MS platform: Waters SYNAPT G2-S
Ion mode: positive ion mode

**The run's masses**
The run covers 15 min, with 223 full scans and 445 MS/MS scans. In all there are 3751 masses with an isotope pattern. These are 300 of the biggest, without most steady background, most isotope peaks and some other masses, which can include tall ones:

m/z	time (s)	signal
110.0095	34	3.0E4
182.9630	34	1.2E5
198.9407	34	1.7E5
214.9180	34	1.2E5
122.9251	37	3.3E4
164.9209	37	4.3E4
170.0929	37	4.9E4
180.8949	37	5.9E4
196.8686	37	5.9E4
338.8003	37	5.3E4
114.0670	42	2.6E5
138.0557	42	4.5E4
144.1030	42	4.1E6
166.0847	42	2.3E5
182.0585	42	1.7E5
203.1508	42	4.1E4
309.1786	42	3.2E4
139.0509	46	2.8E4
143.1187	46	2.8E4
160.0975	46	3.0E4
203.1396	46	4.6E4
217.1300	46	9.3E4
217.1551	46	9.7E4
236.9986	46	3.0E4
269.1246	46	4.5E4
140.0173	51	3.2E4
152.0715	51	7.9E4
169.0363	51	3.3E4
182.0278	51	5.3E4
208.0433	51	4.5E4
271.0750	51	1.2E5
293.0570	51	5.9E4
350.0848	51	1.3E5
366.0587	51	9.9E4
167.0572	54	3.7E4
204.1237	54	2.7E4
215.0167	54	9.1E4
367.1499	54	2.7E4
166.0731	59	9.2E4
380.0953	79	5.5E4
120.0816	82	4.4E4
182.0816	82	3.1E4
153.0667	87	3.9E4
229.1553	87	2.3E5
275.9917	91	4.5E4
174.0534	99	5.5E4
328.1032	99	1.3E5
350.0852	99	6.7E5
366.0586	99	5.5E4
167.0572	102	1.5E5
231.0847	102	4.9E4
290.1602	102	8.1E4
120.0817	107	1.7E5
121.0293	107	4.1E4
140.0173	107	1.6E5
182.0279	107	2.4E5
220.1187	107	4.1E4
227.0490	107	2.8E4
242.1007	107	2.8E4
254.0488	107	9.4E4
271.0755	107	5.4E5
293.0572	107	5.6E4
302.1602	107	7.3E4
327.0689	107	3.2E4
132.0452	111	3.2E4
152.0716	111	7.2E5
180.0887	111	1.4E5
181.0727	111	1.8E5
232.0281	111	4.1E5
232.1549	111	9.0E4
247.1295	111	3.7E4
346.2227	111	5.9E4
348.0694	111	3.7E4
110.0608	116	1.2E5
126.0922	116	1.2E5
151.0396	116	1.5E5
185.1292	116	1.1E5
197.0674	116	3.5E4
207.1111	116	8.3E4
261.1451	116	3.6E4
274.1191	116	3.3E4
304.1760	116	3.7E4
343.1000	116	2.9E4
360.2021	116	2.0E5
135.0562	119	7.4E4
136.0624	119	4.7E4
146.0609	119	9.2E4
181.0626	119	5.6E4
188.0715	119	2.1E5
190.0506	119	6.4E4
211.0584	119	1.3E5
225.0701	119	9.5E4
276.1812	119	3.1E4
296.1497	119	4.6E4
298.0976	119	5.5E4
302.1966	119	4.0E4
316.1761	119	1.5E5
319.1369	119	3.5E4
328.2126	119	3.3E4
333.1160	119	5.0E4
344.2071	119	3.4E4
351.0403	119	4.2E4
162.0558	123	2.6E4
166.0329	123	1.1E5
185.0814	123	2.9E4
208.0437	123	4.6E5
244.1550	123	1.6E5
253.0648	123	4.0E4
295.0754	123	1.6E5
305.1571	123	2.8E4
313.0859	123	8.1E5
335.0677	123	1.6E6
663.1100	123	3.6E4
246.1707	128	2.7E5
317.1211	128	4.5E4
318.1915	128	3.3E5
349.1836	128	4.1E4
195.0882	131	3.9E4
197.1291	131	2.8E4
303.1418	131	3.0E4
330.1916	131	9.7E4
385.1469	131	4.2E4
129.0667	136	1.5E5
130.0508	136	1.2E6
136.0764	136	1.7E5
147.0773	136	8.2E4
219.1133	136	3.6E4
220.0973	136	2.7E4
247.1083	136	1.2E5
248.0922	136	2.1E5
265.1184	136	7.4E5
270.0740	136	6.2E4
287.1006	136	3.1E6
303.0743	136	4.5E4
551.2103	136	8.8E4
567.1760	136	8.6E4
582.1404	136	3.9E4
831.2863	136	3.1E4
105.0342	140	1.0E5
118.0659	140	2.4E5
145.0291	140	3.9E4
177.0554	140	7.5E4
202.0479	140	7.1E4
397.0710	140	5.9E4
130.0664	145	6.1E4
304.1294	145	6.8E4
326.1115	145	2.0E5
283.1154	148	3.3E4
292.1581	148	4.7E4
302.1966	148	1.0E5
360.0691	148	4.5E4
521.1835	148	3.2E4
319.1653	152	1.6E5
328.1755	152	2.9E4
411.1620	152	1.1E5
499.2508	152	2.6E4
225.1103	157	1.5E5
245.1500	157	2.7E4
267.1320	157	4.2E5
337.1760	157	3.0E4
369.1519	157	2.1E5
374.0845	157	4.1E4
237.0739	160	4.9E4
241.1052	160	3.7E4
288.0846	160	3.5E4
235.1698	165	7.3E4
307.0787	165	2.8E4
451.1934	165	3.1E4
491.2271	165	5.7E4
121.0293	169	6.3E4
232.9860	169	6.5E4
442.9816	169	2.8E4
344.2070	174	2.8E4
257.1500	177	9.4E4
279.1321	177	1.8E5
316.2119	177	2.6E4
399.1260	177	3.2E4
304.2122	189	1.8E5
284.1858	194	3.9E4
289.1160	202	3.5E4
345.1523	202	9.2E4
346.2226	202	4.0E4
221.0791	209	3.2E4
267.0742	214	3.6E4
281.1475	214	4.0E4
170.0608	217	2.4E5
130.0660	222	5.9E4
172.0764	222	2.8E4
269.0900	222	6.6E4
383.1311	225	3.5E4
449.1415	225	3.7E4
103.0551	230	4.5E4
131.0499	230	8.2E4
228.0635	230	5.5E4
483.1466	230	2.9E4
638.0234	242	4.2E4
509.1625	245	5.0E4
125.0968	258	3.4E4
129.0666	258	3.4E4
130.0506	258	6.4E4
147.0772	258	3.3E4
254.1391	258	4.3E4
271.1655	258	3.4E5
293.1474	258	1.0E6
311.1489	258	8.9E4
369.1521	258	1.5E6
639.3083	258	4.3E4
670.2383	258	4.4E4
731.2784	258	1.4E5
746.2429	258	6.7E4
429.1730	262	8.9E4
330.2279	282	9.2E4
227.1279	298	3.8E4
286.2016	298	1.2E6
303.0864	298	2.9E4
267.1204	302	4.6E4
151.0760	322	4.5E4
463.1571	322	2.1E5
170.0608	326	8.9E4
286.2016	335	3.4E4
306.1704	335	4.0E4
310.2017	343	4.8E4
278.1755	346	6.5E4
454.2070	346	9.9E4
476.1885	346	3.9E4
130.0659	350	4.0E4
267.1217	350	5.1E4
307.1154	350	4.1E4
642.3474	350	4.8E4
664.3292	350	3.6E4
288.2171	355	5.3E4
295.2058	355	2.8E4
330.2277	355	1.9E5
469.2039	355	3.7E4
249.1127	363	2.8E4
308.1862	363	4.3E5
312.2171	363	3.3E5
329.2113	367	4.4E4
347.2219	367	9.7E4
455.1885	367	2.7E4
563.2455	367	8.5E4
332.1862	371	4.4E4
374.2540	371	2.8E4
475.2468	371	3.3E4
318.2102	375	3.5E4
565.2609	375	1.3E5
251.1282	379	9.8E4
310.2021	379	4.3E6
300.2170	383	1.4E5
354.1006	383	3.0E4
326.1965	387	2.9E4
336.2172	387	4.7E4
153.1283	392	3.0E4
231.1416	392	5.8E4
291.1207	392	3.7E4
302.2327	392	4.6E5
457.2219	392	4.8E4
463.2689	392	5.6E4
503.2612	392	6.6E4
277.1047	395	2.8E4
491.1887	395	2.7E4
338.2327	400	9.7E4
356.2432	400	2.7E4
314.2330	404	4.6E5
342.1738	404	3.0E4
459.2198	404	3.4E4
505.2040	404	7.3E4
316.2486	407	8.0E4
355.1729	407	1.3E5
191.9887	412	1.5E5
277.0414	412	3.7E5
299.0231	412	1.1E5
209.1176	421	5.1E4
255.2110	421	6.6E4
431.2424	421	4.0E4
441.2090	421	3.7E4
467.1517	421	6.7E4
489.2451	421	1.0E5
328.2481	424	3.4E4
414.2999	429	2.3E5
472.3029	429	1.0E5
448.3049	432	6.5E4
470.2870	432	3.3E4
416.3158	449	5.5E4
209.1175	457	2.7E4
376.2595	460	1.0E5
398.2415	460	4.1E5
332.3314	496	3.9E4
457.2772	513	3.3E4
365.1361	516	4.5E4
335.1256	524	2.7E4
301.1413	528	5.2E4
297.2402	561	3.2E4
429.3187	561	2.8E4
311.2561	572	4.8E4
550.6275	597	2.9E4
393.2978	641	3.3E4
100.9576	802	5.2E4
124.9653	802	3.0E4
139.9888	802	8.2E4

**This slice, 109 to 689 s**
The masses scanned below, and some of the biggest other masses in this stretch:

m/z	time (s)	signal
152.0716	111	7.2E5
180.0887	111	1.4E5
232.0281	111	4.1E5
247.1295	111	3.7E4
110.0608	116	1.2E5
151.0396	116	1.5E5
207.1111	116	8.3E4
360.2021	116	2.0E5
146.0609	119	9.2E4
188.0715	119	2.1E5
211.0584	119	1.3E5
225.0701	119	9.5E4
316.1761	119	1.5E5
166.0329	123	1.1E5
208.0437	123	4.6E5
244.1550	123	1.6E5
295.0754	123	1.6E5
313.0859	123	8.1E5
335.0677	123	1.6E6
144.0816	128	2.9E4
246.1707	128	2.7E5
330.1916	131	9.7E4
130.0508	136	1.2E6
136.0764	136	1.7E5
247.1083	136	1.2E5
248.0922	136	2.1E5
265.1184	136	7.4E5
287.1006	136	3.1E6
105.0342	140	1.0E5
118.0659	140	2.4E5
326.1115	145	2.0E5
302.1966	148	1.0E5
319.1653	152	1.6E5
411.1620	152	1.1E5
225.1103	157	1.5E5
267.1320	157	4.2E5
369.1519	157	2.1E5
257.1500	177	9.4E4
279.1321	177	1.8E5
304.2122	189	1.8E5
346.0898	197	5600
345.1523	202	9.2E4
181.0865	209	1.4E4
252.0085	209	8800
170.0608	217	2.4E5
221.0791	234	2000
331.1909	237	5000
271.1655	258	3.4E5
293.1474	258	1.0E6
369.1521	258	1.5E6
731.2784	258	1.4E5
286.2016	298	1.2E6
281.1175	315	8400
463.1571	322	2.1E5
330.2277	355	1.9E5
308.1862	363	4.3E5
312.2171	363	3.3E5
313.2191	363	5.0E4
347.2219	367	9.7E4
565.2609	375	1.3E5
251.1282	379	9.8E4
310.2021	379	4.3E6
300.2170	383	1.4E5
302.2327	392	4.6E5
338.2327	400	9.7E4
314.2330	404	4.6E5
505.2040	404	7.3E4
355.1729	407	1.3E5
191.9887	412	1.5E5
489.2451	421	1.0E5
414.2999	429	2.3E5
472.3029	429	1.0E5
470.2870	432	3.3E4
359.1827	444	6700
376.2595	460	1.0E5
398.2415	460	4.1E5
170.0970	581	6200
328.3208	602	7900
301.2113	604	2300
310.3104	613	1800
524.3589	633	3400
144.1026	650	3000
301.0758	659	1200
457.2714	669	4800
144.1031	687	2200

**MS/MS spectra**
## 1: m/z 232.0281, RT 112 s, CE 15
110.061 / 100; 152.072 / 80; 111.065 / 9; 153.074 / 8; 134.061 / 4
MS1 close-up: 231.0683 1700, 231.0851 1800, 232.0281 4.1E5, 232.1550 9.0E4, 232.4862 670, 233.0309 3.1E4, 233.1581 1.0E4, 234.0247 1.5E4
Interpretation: [M+H]+ of C8H9NO5S, probably Paracetamol sulfate, CC(=O)Nc1ccc(OS(=O)(=O)O)cc1. Estimated probability 0.76.
Assigned peaks:
- 110.061: C6H8NO+
- 152.072: C8H10NO2+ (*Oc1ccc(NC(C)=O)cc1)
Ranked candidates for C8H9NO5S [M+H]+:
- Paracetamol sulfate, CC(=O)Nc1ccc(OS(=O)(=O)O)cc1: 0.76
- none of these: 0.24

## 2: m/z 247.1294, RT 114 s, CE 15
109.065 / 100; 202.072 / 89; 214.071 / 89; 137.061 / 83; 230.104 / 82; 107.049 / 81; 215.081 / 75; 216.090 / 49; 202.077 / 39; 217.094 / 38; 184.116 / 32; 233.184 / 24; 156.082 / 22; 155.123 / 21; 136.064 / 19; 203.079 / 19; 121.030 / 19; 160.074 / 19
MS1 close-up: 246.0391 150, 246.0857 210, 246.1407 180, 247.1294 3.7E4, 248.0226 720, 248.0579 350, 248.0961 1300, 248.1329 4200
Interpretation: Best ion formula, uncertain: C10H19N2O5+. A better scan would help confirm this. Estimated probability 0.68.
Assigned peaks:
- 107.049: C7H7O+
- 109.065: C7H9O+
- 121.030: C7H5O2+
- 137.061: C8H9O2+
- 202.072: C8H12NO5+ (C2H7N lost)
- 230.104: C10H16NO5+ (NH3 lost)

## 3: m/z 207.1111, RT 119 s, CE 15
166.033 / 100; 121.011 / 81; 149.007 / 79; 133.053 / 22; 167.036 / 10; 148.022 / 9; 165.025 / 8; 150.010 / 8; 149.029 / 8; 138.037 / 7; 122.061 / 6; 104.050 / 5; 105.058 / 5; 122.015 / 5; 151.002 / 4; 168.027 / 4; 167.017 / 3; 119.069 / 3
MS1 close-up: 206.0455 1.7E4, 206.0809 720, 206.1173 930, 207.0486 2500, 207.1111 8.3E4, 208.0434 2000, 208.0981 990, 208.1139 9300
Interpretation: No confident match or formula.

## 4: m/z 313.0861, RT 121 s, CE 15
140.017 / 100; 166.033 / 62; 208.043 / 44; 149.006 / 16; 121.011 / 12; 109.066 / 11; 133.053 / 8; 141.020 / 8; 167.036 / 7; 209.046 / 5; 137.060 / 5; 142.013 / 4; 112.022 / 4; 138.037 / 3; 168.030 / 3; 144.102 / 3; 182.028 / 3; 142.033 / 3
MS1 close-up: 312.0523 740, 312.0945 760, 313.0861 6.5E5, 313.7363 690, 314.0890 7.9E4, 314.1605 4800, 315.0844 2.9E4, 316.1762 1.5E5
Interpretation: [M+H]+ of C13H16N2O5S, probably Acetaminophen mercapturate, CC(=O)Nc1ccc(O)c(SCC(NC(C)=O)C(=O)O)c1. Estimated probability 0.78. Likely class: Carboxylic acids and derivatives.
Assigned peaks:
- 109.066: C7H9O+
- 121.011: C7H5S+
- 137.060: C8H9O2+
- 140.017: C6H6NOS+
- 142.013: C5H4NO4+
- 149.006: C8H5OS+
- 166.033: C8H8NOS+
- 208.043: C10H10NO2S+
Ranked candidates for C13H16N2O5S [M+H]+:
- Acetaminophen mercapturate, CC(=O)Nc1ccc(O)c(SCC(NC(C)=O)C(=O)O)c1: 0.78
- none of these: 0.22

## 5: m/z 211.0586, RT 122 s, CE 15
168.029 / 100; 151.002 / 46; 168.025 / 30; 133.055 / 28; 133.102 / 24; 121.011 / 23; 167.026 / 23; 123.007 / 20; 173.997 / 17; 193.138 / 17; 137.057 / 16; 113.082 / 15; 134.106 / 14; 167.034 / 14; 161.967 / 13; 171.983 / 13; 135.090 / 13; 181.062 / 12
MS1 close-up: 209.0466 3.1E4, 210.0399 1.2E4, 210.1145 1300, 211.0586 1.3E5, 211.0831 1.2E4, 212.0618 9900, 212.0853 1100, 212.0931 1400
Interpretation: Precursor loses H3PO4 to 113.082.

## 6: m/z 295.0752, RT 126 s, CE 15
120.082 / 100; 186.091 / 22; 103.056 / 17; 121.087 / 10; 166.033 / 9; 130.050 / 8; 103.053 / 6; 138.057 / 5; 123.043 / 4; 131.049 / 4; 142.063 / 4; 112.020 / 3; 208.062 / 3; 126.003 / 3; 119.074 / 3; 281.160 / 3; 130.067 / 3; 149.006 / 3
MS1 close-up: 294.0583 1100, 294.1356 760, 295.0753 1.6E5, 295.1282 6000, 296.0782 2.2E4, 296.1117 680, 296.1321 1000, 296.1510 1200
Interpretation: [M+H-H2O]+ of C13H16N2O5S, probably Acetaminophen mercapturate, CC(=O)Nc1ccc(O)c(SCC(NC(C)=O)C(=O)O)c1. Estimated probability 0.71. Likely class: Carboxylic acids and derivatives. Another ion of the same compound would help confirm this.
Assigned peaks:
- 103.053: C8H7+
- 103.056: C5H11S+
- 120.082: C8H10N+
- 123.043: C7H7O2+
- 130.050: C5H8NO3+ (*CC(NC(C)=O)C(=O)O)
- 166.033: C8H8NOS+
- 186.091: C12H12NO+

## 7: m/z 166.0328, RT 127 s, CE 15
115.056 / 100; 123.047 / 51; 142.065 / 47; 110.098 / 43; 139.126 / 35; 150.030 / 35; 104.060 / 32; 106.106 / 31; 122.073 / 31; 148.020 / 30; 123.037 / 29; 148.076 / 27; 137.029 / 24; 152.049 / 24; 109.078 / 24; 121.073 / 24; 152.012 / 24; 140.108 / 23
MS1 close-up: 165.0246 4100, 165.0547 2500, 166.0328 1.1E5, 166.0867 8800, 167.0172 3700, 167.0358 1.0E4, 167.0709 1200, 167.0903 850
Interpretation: Comes out with scan 4, whose fragments include this mass, so it may be a piece formed before the scan. Without that clue: Best ion formula, uncertain: C8H8NOS+. May be an in-source fragment. Much of the strong signal is not assigned to this ion.

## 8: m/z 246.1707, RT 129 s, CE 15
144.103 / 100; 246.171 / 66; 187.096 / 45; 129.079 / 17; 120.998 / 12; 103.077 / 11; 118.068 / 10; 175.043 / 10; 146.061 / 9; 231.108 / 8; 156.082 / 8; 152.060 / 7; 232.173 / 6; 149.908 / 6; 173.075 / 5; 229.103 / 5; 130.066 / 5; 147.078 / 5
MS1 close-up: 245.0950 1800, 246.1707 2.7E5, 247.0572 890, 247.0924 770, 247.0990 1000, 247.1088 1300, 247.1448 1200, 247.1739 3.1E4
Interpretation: Best ion formula, uncertain: C12H24NO4+. Estimated probability 0.59.
Assigned peaks:
- 130.066: C9H8N+
- 144.103: C7H14NO2+
- 187.096: C9H15O4+ (C3H9N lost)
- 246.171: precursor

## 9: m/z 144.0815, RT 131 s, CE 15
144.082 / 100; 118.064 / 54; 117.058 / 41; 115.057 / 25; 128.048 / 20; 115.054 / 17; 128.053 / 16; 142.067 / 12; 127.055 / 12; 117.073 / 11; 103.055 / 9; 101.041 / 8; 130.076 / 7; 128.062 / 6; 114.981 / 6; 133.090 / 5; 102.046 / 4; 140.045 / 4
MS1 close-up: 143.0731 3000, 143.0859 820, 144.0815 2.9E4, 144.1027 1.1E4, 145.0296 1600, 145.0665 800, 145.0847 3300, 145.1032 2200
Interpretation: The ion is C10H10N+. A better scan would help confirm this. Estimated probability 0.97.
Assigned peaks:
- 103.055: C8H7+ (C2H3N lost)
- 115.054: C9H7+ (CH3N lost)
- 118.064: C8H8N+ (C2H2 lost)
- 127.055: C10H7+ (NH3 lost)
- 144.082: precursor

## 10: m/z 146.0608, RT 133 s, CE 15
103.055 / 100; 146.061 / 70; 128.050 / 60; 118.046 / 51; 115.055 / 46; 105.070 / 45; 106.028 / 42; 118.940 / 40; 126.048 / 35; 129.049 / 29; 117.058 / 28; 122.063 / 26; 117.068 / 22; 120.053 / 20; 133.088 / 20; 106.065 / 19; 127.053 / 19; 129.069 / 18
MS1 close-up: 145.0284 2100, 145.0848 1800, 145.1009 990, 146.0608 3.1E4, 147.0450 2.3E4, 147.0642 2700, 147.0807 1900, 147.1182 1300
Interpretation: Best ion formula, uncertain: C9H8NO+.

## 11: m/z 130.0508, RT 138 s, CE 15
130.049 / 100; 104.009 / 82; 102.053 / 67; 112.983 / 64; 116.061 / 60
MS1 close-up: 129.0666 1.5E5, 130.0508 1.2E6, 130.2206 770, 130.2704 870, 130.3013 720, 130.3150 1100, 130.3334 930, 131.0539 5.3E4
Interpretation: The ion is C5H8NO3+. May be an in-source fragment.

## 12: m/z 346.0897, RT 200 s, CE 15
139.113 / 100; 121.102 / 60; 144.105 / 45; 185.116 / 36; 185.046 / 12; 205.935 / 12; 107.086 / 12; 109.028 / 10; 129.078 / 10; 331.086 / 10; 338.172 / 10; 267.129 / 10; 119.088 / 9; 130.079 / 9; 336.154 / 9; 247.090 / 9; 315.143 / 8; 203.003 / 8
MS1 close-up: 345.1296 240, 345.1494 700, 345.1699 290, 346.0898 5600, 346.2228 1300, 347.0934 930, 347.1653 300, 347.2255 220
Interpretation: Fragments with one fitting formula: 139.113 C9H15O+, 121.102 C9H13+, 107.086 C8H11+.

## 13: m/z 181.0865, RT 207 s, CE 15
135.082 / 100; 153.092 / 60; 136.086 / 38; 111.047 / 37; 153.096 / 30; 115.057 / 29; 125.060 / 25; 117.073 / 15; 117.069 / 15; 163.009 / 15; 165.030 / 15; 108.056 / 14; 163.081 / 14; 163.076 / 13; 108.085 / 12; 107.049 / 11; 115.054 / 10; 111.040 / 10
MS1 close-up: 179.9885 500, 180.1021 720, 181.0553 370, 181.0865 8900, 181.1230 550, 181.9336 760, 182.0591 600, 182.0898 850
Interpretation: The ion is C10H13O3+. Estimated probability 0.92.
Assigned peaks:
- 107.049: C7H7O+ (C3H6O2 lost)
- 115.054: C9H7+
- 117.069: C9H9+ (CH2O2 + H2O lost)
- 125.060: C7H9O2+ (C3H4O lost)
- 135.082: C9H11O+ (CH2O2 lost)
- 153.092: C9H13O2+ (CO lost)
- 163.076: C10H11O2+ (H2O lost)

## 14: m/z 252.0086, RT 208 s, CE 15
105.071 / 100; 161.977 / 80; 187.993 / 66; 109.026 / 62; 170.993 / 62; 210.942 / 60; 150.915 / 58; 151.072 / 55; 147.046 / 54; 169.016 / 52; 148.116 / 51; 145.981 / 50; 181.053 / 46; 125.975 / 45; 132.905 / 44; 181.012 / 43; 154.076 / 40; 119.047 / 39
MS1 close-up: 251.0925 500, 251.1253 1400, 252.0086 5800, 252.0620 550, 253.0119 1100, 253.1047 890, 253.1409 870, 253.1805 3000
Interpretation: Precursor loses CH2O2 + H2O to 187.993.

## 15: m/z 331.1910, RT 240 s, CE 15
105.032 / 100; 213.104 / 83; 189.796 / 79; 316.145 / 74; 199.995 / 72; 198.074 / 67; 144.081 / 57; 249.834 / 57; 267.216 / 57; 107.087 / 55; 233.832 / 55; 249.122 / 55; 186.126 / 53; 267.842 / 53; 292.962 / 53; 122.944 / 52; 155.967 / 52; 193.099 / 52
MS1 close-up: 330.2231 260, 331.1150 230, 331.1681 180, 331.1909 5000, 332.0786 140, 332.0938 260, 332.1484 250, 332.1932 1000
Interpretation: Best ion formula, uncertain: C20H27O4+. Much of the strong signal is not assigned to this ion.

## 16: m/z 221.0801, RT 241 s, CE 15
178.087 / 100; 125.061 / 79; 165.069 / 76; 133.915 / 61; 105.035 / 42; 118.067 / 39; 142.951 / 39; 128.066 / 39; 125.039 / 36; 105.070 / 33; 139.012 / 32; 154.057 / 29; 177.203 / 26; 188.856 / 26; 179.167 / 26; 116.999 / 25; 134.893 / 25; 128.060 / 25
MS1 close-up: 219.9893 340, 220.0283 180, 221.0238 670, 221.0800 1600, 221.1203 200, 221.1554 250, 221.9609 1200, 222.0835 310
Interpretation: Fragments with one fitting formula: 125.061 C7H9O2+, 105.070 C8H9+. The spectrum may be mixed.

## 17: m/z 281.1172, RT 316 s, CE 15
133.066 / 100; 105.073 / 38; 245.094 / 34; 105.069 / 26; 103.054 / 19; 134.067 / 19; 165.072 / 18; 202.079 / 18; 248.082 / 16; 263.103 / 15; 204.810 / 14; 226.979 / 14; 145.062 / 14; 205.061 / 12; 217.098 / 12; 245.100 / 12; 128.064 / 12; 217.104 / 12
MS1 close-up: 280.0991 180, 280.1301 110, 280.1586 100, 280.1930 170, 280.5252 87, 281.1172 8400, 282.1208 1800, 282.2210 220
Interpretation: The ion is C18H17O3+. Estimated probability 0.96.
Assigned peaks:
- 103.054: C8H7+
- 105.069: C8H9+
- 133.066: C9H9O+
- 245.094: C18H13O+ (2 H2O lost)
Ranked candidates for C18H18O4 [M+H-H2O]+:
- Enterolactone, O=C1OCC(Cc2cccc(O)c2)C1Cc1cccc(O)c1: 0.10
- none of these: 0.90

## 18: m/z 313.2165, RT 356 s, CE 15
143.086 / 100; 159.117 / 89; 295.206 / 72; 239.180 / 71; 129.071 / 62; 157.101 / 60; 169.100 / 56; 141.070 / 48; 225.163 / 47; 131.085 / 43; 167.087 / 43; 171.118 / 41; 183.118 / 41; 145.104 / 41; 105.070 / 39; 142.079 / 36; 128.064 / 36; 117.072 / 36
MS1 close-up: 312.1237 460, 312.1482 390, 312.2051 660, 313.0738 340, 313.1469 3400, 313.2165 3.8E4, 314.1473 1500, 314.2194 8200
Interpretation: The ion is C21H29O2+. Estimated probability 1.00.
Assigned peaks:
- 105.070: C8H9+
- 129.071: C10H9+
- 131.085: C10H11+
- 141.070: C11H9+
- 143.086: C11H11+
- 157.101: C12H13+
- 159.117: C12H15+
- 167.087: C13H11+
- 169.100: C13H13+
- 171.118: C13H15+
- 183.118: C14H15+
- 225.163: C17H21+ (C4H8O2 lost)
- 239.180: C18H23+ (C3H6O2 lost)
- 295.206: C21H27O+ (H2O lost)

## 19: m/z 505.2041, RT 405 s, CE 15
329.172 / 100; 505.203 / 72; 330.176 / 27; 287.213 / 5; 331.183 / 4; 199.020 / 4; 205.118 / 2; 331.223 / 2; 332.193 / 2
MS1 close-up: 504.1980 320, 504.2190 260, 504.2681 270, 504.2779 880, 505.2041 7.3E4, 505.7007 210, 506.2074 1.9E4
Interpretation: C24H34NaO10+; most likely C24H34O10 as [M+Na]+. No structure assigned. Estimated probability 0.90.
Assigned peaks:
- 329.172: C18H26NaO4+
- 505.203: precursor

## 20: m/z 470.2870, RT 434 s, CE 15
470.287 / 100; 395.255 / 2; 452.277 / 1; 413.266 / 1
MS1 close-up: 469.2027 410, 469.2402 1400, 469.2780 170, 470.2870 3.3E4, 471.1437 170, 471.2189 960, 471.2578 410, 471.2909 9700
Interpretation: C26H41NNaO5+; most likely C26H41NO5 as [M+Na]+. No structure assigned. Estimated probability 0.98. Likely class: Steroids and steroid derivatives.
Assigned peaks:
- 395.255: C24H36NaO3+ (C2H5NO2 lost)
- 452.277: C26H39NNaO4+ (H2O lost)
- 470.287: precursor
Ranked candidates for C26H41NO5 [M+Na]+:
- CC(CCC(=O)NCC(=O)O)C1CCC2C3CCC4CC(=O)CCC4(C)C3CC(O)C12C (in silico): 0.14
- none of these: 0.86

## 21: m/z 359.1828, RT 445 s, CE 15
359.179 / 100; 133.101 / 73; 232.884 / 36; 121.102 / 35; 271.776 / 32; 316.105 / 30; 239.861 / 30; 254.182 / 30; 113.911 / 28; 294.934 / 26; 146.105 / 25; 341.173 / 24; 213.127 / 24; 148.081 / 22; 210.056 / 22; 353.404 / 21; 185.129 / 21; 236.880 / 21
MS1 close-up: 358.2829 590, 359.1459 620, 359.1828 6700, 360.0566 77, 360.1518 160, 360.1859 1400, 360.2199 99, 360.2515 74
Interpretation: Precursor loses H2O to 341.173, C6H10O4 to 213.127. Fragments with one fitting formula: 121.102 C9H13+.

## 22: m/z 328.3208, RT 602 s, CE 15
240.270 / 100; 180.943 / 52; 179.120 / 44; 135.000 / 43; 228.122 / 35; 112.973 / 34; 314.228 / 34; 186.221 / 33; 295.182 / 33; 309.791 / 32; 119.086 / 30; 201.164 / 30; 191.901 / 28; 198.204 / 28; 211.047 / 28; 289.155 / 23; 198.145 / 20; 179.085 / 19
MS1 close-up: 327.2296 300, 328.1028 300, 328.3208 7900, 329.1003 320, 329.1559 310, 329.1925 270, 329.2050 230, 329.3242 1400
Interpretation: Best ion formula, uncertain: C20H42NO2+. Much of the strong signal is not assigned to this ion.

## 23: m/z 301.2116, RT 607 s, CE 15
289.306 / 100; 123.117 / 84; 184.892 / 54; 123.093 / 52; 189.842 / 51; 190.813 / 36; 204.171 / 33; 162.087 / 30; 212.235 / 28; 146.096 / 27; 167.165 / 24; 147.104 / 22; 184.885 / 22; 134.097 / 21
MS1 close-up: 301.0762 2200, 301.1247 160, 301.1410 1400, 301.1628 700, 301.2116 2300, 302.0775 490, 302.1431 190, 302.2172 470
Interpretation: Fragments with one fitting formula: 123.117 C9H15+, 123.093 C7H11N2+. The spectrum may be mixed.

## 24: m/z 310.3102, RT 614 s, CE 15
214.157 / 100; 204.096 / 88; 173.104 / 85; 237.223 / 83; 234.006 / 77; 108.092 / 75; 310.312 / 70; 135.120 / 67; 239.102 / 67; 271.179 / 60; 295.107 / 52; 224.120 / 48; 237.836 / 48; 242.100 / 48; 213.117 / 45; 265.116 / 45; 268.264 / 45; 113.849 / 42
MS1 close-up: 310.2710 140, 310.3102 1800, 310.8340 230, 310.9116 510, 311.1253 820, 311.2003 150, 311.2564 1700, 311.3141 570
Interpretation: Best ion formula, uncertain: C20H40NO+. Another ion of the same compound would help confirm this. Much of the strong signal is not assigned to this ion. The spectrum may be mixed.

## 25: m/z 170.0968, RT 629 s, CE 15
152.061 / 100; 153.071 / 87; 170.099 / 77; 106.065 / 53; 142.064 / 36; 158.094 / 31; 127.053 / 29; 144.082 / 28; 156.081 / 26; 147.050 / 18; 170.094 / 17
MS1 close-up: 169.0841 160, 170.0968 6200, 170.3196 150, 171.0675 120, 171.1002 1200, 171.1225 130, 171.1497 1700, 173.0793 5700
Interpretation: The ion is C12H12N+. Estimated probability 0.99.
Assigned peaks:
- 106.065: C7H8N+ (C5H4 lost)
- 142.064: C10H8N+ (C2H4 lost)
- 144.082: C10H10N+ (C2H2 lost)
- 153.071: C12H9+ (NH3 lost)
- 156.081: C11H10N+ (CH2 lost)
- 170.099: precursor

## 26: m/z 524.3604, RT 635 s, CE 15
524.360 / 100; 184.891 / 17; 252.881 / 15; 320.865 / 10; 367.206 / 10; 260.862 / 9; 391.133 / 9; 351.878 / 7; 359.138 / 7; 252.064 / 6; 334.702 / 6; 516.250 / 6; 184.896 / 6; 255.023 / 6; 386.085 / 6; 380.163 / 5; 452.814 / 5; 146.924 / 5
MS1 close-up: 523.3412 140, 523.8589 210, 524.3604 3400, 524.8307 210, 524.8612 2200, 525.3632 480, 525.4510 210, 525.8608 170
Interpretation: Reads as multiply charged ion. Another ion of the same compound would help confirm this. Estimated probability 0.90. The spectrum may be mixed.

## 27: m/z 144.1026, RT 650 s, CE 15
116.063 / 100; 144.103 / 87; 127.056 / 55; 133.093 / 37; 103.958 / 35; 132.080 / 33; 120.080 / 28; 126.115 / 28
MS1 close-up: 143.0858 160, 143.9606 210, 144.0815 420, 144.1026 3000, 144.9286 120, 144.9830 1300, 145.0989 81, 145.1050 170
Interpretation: Best ion formula, uncertain: C7H14NO2+. A better scan would help confirm this. Much of the strong signal is not assigned to this ion.

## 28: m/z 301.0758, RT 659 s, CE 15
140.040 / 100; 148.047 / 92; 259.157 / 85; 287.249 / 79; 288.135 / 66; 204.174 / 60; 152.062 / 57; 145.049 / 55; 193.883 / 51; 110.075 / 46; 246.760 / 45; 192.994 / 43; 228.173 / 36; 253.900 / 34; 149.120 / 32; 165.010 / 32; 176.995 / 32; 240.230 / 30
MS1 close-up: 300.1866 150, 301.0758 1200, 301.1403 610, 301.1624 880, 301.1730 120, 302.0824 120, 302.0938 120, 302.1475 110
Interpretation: The ion is C18H15NaOP+. Another ion of the same compound would help confirm this. Much of the strong signal is not assigned to this ion. The spectrum may be mixed.

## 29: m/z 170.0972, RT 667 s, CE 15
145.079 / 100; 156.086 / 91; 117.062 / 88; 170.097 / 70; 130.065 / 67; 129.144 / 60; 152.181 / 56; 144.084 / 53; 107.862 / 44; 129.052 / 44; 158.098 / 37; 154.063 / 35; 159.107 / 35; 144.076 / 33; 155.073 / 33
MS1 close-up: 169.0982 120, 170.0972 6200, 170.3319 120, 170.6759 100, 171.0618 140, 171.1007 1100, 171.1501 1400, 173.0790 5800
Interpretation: The ion is C12H12N+. A better scan would help confirm this. Much of the strong signal is not assigned to this ion.

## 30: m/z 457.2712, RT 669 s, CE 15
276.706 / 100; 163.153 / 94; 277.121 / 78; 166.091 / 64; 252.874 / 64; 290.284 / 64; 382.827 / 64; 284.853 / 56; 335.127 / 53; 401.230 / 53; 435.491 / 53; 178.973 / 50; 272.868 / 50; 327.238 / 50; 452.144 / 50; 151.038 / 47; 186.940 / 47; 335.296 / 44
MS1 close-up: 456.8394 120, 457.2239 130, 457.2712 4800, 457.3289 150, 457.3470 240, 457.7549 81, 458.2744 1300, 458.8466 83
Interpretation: Best ion formula, uncertain: C26H42KO4+. Another ion of the same compound would help confirm this. Much of the strong signal is not assigned to this ion.

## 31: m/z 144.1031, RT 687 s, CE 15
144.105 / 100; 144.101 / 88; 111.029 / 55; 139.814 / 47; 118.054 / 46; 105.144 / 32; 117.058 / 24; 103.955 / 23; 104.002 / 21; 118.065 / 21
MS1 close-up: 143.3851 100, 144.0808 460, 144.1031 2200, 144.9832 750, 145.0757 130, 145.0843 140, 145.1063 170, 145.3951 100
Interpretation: The ion is C7H14NO2+. A better scan would help confirm this. Much of the strong signal is not assigned to this ion. The spectrum may be mixed.

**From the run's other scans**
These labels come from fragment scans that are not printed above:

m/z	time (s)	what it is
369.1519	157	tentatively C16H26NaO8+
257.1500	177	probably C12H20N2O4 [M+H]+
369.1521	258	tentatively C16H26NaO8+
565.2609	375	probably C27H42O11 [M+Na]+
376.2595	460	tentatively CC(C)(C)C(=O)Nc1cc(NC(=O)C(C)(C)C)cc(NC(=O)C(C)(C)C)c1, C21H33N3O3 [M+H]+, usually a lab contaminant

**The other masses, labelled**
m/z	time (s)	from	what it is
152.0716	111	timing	probably an in-source fragment of the molecule that gives 232.0281 (likely Paracetamol sulfate)
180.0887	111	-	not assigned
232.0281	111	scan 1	likely Paracetamol sulfate, C8H9NO5S [M+H]+
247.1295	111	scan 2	tentatively C10H19N2O5+
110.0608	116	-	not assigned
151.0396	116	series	probably an ethoxylated polymer, in a series 44.026 Da apart in neutral mass
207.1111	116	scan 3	not assigned
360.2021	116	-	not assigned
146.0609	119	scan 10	tentatively C9H8NO+
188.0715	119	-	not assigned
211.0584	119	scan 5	not assigned
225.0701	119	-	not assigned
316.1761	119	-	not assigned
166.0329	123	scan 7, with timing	C8H8NOS+, probably an in-source fragment of the molecule that gives 313.0859 (likely Acetaminophen mercapturate)
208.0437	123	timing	probably an in-source fragment of the molecule that gives 313.0859 (likely Acetaminophen mercapturate)
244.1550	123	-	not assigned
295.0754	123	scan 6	likely Acetaminophen mercapturate, C13H16N2O5S [M+H-H2O]+
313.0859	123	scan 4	likely Acetaminophen mercapturate, C13H16N2O5S [M+H]+
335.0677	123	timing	probably [M+Na]+ of the molecule that gives 313.0859 (likely Acetaminophen mercapturate)
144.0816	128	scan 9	probably C10H10N+
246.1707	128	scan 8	tentatively C12H24NO4+
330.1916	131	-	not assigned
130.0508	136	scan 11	probably C5H8NO3+
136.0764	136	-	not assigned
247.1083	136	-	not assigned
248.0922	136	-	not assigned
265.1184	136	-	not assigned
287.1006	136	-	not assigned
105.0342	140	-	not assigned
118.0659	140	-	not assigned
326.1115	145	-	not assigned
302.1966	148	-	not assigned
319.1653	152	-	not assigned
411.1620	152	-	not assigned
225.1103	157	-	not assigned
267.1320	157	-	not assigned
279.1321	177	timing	probably [M+Na]+ of the molecule that gives 257.1500 (C12H20N2O4)
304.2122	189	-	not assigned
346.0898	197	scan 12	not assigned
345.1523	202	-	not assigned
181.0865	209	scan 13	C10H13O3+
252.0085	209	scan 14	not assigned
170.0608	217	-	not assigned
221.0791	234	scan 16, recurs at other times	not assigned (perhaps background, or a peak's tail)
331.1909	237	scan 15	tentatively C20H27O4+ (the spectrum may be mixed)
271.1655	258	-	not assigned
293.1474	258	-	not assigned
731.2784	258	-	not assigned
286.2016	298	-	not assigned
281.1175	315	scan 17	C18H17O3+
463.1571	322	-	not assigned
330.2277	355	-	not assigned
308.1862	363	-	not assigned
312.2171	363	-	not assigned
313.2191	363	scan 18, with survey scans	probably an isotope peak of 312.2171, and not the ion that its scan alone suggests
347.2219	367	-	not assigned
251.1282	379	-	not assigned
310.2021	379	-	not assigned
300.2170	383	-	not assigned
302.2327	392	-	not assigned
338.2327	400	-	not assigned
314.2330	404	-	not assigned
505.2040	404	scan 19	probably C24H34O10 [M+Na]+
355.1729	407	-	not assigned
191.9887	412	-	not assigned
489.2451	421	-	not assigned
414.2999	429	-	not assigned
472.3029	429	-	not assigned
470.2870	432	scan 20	probably C26H41NO5 [M+Na]+
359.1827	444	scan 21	not assigned
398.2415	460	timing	probably [M+Na]+ of the molecule that gives 376.2595 (C21H33N3O3), usually a lab contaminant
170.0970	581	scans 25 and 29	C12H12N+
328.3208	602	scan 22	tentatively C20H42NO2+ (the spectrum may be mixed)
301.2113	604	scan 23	not assigned
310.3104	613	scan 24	tentatively C20H40NO+ (the spectrum may be mixed)
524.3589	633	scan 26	probably a multiply charged ion
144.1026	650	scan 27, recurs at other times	tentatively C7H14NO2+ (the spectrum may be mixed) (perhaps background, or a peak's tail)
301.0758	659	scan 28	probably C18H15NaOP+ (the spectrum may be mixed)
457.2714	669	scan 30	tentatively C26H42KO4+ (the spectrum may be mixed)
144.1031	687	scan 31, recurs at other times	probably C7H14NO2+ (the spectrum may be mixed) (perhaps background, or a peak's tail)

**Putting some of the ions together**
- At 111 s, 2 masses probably come from one molecule, likely Paracetamol sulfate (C8H9NO5S): 232.0281 [M+H]+ and 152.0716 fragment.
- At 123 s, 4 masses probably come from one molecule, likely Acetaminophen mercapturate (C13H16N2O5S): 313.0859 [M+H]+, 335.0677 [M+Na]+, 166.0329 fragment and 208.0437 fragment.
- At 177 s, 2 masses probably come from one molecule, C12H20N2O4: 257.1500 [M+H]+ and 279.1321 [M+Na]+.
- At 460 s, 2 masses probably come from one molecule, tentatively CC(C)(C)C(=O)Nc1cc(NC(=O)C(C)(C)C)cc(NC(=O)C(C)(C)C)c1 (C21H33N3O3), usually a lab contaminant: 376.2595 [M+H]+ and 398.2415 [M+Na]+.